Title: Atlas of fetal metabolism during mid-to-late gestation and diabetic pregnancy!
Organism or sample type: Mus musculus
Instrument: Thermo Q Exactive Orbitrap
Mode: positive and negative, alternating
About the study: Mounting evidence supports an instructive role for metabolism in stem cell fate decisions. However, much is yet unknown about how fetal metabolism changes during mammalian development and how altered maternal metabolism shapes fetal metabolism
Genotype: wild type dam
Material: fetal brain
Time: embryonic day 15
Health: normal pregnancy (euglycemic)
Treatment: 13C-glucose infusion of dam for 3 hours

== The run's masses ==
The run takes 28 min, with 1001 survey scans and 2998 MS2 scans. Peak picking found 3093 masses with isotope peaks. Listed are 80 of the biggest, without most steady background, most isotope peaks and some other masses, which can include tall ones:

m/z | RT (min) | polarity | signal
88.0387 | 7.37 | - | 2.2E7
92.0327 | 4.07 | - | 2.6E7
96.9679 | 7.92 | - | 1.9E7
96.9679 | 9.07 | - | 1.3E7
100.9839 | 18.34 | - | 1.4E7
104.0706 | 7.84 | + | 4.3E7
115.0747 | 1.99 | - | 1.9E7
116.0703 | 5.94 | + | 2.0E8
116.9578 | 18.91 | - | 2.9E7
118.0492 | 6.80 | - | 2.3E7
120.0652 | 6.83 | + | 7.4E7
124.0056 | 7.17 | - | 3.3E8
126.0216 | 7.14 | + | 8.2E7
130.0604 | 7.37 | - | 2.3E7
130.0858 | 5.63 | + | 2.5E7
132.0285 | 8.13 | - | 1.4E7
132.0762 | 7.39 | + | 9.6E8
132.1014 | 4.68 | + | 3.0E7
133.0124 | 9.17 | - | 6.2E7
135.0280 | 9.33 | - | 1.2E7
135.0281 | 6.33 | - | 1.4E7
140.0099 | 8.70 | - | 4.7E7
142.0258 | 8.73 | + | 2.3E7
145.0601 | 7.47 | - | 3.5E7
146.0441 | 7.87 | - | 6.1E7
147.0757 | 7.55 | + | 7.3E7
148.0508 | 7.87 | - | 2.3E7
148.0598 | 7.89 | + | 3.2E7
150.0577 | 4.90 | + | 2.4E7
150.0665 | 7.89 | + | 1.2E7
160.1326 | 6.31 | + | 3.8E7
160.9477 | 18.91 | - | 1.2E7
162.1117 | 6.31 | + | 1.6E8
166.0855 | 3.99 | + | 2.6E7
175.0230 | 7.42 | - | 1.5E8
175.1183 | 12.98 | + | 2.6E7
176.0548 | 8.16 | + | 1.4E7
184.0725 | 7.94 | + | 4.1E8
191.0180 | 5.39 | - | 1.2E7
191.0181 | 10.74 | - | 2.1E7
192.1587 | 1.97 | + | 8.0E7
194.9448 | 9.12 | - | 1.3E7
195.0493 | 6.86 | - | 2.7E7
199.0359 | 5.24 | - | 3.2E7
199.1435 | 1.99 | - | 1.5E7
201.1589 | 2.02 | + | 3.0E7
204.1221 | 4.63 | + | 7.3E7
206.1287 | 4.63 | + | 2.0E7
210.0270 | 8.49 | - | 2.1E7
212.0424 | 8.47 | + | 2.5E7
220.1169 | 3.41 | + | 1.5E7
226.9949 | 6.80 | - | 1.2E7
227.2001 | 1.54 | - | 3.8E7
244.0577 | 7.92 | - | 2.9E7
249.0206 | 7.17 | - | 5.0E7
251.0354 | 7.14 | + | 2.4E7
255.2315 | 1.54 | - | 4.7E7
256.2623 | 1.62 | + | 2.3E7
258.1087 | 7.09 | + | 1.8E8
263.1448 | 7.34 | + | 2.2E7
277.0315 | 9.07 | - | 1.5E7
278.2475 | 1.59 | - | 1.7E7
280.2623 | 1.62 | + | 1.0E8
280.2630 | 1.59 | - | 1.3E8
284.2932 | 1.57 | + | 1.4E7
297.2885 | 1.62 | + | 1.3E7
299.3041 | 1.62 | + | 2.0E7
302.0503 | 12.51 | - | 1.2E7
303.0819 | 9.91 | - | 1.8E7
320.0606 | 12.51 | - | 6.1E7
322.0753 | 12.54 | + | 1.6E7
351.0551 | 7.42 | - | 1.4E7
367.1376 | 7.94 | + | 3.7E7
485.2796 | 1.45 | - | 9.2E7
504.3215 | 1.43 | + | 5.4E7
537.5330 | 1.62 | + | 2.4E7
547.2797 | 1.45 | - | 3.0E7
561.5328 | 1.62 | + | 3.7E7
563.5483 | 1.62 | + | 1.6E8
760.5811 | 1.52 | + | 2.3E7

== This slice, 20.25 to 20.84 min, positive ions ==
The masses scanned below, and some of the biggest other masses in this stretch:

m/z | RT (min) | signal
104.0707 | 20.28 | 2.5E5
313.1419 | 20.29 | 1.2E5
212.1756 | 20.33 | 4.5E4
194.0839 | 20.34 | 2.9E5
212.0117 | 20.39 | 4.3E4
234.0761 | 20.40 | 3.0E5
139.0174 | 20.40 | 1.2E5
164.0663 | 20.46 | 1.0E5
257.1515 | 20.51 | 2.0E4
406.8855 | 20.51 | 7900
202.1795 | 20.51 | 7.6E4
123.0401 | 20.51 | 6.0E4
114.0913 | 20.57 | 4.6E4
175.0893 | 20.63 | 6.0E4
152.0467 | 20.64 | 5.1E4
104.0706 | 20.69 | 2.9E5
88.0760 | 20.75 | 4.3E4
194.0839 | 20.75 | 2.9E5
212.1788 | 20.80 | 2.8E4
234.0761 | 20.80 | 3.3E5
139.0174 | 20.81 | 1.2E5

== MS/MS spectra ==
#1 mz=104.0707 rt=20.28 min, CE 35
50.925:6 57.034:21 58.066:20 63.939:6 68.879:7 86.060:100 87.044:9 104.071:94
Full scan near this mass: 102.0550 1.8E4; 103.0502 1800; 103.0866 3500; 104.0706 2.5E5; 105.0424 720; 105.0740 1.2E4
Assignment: [M+H]+ of C4H9NO2; best candidate, uncertain: 3-aminoisobutanoic acid, CC(CN)C(=O)O. (p = 0.62).
Peak assignments: m/z 57.034 C3H5O+ loss of CH5NO | m/z 58.066 C3H8N+ loss of CH2O2 | m/z 86.060 C4H8NO+ loss of H2O | m/z 87.044 C4H7O2+ loss of NH3 | m/z 104.071 C4H10NO2+ precursor
Possible structures for C4H9NO2 [M+H]+ (probability): 0.62 3-aminoisobutanoic acid, CC(CN)C(=O)O | 0.38 not listed

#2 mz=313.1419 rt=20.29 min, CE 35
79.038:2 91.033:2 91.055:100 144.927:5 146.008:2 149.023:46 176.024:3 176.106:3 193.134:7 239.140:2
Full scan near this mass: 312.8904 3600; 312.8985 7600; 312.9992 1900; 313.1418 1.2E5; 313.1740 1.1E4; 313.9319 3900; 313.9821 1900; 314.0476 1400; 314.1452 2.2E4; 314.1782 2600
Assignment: [M+H]+ of C19H20O4; probably Benzyl butyl phthalate, CCCCOC(=O)c1ccccc1C(=O)OCc1ccccc1 or a near isomer. (p = 0.86).
Peak assignments: m/z 91.055 C7H7+ | m/z 149.023 C8H5O3+

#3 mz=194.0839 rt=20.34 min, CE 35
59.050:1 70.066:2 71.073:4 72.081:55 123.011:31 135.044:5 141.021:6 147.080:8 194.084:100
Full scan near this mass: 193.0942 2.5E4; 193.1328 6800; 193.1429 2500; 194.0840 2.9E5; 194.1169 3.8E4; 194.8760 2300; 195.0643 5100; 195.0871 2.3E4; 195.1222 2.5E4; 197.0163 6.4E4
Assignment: Ion formula probably C7H16NO3S+. (p = 0.77).
Peak assignments: m/z 72.081 C4H10N+ | m/z 123.011 C3H7O3S+ loss of C4H9N | m/z 194.084 C7H16NO3S+ precursor

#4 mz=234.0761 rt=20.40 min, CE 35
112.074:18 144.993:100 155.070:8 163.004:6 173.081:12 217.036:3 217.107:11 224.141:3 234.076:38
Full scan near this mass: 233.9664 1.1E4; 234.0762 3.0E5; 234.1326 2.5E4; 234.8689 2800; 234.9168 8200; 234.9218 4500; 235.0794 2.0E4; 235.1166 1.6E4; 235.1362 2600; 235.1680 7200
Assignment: [M+Na]+ of C7H17NO4S; best candidate, uncertain: C[N+](C)(CCO)CCCS(=O)(=O)[O-]. (p = 0.59). Likely class: Organic sulfonic acids and derivatives.
Peak assignments: m/z 112.074 C4H11NNaO+ | m/z 144.993 C3H6NaO3S+ loss of C4H11NO | m/z 163.004 C3H8NaO4S+ loss of C4H9N | m/z 234.076 C7H17NNaO4S+ precursor
Possible structures for C7H17NO4S [M+Na]+ (probability): 0.59 C[N+](C)(CCO)CCCS(=O)(=O)[O-] | 0.41 not listed

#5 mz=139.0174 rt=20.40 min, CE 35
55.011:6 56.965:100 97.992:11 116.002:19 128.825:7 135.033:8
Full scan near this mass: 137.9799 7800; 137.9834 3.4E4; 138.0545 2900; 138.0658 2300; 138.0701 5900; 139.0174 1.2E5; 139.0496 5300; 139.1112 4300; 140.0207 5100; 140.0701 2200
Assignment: Probably not a sample metabolite as such: calcium adduct ion, CaC4H7N2O+. A better scan would help confirm this. (p = 0.90)

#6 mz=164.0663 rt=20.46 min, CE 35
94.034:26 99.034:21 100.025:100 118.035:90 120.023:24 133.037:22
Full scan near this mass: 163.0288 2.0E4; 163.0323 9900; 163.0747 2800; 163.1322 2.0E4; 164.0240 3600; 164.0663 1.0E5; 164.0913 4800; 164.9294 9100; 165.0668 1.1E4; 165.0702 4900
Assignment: Probably not a sample metabolite as such: magnesium adduct ion, MgC6H10N3O+. A better scan would help confirm this. (p = 0.86)

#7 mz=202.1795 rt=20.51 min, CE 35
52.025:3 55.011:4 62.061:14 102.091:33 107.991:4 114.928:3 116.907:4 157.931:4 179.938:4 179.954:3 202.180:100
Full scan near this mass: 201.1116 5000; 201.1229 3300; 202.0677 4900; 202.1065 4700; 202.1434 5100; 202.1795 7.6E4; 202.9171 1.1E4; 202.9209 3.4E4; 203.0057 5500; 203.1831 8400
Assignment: Likely 4-Hydroxy-1-(2-hydroxyethyl)-2,2,6,6-tetramethylpiperidine, CC1(C)CC(O)CC(C)(C)N1CCO (C11H23NO2, [M+H]+). (p = 0.75).
Peak assignments: m/z 62.061 C2H8NO+ | m/z 102.091 C5H12NO+ | m/z 202.180 C11H24NO2+ precursor
Possible structures for C11H23NO2 [M+H]+ (probability): 0.75 4-Hydroxy-1-(2-hydroxyethyl)-2,2,6,6-tetramethylpiperidine, CC1(C)CC(O)CC(C)(C)N1CCO | 0.03 1-(methoxymethyl)-2,2,6,6-tetramethylpiperidin-4-ol, COCN1C(C)(C)CC(O)CC1(C)C | 0.22 not listed

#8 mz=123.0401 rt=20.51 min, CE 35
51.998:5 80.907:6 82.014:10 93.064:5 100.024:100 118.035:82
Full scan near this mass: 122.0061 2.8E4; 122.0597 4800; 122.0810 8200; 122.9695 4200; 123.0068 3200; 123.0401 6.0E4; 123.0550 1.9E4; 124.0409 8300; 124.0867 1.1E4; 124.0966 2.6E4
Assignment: Probably not a sample metabolite as such: magnesium adduct ion, MgC4H7N2O+. (p = 0.89)

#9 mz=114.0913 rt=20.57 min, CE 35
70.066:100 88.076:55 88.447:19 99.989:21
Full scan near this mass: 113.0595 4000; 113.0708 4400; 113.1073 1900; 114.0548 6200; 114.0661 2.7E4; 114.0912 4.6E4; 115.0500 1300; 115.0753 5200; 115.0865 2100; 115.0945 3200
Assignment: Ion formula C6H12NO+; adduct and structure open. (p = 0.92).
Peak assignments: m/z 70.066 C4H8N+ loss of C2H4O | m/z 88.076 C4H10NO+ loss of C2H2
Possible structures for C6H11NO [M+H]+ (probability): 0.26 2,4,5-trimethyl-2,5-dihydro-1,3-oxazole, CC1=NC(C)OC1C | 0.74 not listed

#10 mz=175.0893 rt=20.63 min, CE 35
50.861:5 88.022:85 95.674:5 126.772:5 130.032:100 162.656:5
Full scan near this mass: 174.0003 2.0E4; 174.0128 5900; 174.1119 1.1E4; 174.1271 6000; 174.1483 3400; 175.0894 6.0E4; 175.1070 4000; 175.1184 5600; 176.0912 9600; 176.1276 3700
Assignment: [M+H]+ of C7H14N2OS; best candidate, uncertain: N,N-dimethylmorpholine-4-carbothioamide, CN(C)C(=S)N1CCOCC1. (p = 0.59).
Peak assignments: m/z 88.022 C3H6NS+ loss of C4H9NO | m/z 130.032 C5H8NOS+ loss of C2H7N
Possible structures for C7H14N2OS [M+H]+ (probability): 0.59 N,N-dimethylmorpholine-4-carbothioamide, CN(C)C(=S)N1CCOCC1 | 0.41 not listed

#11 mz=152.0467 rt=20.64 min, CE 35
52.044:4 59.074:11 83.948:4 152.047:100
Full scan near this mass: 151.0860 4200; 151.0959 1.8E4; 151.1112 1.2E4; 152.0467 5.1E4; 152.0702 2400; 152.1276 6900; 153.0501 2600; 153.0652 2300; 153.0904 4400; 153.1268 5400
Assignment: Ion formula probably C6H11KNO+. Another ion of the same compound would help confirm this. (p = 0.89)

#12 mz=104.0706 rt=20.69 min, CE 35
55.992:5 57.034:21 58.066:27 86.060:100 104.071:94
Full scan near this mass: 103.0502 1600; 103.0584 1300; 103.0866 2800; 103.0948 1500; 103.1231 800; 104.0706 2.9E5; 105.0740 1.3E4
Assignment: [M+H]+ of C4H9NO2; best candidate, uncertain: 3-aminoisobutanoic acid, CC(CN)C(=O)O. (p = 0.62).
Peak assignments: m/z 57.034 C3H5O+ loss of CH5NO | m/z 58.066 C3H8N+ loss of CH2O2 | m/z 86.060 C4H8NO+ loss of H2O | m/z 104.071 C4H10NO2+ precursor
Possible structures for C4H9NO2 [M+H]+ (probability): 0.62 3-aminoisobutanoic acid, CC(CN)C(=O)O | 0.38 not listed

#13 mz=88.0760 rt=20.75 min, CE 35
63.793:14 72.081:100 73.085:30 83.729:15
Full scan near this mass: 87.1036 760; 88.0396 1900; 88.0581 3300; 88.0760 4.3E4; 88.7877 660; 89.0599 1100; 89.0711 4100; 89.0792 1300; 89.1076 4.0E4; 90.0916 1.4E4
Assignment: Ion formula C4H10NO+; adduct and structure open.

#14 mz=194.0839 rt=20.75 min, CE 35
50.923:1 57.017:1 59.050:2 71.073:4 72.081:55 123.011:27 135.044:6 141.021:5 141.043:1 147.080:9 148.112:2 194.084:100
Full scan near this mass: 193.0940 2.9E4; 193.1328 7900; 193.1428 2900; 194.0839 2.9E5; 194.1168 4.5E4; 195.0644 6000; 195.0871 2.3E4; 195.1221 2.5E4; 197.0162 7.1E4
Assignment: Ion formula probably C7H16NO3S+. (p = 0.77).
Peak assignments: m/z 72.081 C4H10N+ | m/z 123.011 C3H7O3S+ loss of C4H9N | m/z 194.084 C7H16NO3S+ precursor

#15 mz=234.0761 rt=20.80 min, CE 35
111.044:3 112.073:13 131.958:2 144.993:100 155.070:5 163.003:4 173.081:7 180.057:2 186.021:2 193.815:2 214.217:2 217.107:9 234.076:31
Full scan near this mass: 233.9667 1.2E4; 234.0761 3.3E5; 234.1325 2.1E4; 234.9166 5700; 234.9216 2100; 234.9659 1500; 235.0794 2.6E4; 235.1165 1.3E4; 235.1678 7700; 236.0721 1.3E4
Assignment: [M+Na]+ of C7H17NO4S; best candidate, uncertain: C[N+](C)(CCO)CCCS(=O)(=O)[O-]. (p = 0.59).
Peak assignments: m/z 112.073 C4H11NNaO+ | m/z 144.993 C3H6NaO3S+ loss of C4H11NO | m/z 163.003 C3H8NaO4S+ loss of C4H9N | m/z 234.076 C7H17NNaO4S+ precursor
Possible structures for C7H17NO4S [M+Na]+ (probability): 0.59 C[N+](C)(CCO)CCCS(=O)(=O)[O-] | 0.41 not listed

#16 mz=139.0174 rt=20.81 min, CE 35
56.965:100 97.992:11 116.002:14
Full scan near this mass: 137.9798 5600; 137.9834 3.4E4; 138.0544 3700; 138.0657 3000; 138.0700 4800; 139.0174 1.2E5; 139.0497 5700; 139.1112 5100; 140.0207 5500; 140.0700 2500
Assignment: Probably not a sample metabolite as such: calcium adduct ion, CaC4H7N2O+. A better scan would help confirm this. (p = 0.90)

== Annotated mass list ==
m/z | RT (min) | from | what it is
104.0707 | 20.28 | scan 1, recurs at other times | tentatively 3-aminoisobutanoic acid, C4H9NO2 [M+H]+ (perhaps background, or a peak's tail)
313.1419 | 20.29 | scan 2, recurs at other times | likely Benzyl butyl phthalate or an isomer, C19H20O4 [M+H]+, usually a lab contaminant (perhaps background, or a peak's tail)
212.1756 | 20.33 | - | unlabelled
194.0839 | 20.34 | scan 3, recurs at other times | tentatively C7H16NO3S+ (perhaps background, or a peak's tail)
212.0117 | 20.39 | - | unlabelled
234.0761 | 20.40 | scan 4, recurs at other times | tentatively C[N+](C)(CCO)CCCS(=O)(=O)[O-], C7H17NO4S [M+Na]+, usually a lab contaminant (perhaps background, or a peak's tail)
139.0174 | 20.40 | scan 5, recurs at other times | probably a calcium adduct ion (perhaps background, or a peak's tail)
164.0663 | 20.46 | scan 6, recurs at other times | probably a magnesium adduct ion (perhaps background, or a peak's tail)
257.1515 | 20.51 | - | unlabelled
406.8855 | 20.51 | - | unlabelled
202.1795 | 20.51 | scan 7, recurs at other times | likely 4-Hydroxy-1-(2-hydroxyethyl)-2,2,6,6-tetramethylpiperidine, C11H23NO2 [M+H]+, usually a lab contaminant (perhaps background, or a peak's tail)
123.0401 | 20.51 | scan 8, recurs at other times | probably a magnesium adduct ion (perhaps background, or a peak's tail)
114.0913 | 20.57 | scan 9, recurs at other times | C6H12NO+ (perhaps background, or a peak's tail)
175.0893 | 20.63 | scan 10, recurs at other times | tentatively N,N-dimethylmorpholine-4-carbothioamide, C7H14N2OS [M+H]+ (perhaps background, or a peak's tail)
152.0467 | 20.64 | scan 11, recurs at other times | tentatively C6H11KNO+ (perhaps background, or a peak's tail)
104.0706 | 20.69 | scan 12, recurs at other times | tentatively 3-aminoisobutanoic acid, C4H9NO2 [M+H]+ (perhaps background, or a peak's tail)
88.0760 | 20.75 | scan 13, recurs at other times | probably C4H10NO+ (perhaps background, or a peak's tail)
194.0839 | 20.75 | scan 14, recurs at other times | tentatively C7H16NO3S+ (perhaps background, or a peak's tail)
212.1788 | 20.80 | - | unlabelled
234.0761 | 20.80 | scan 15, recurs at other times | tentatively C[N+](C)(CCO)CCCS(=O)(=O)[O-], C7H17NO4S [M+Na]+, usually a lab contaminant (perhaps background, or a peak's tail)
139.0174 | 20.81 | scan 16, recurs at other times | probably a calcium adduct ion (perhaps background, or a peak's tail)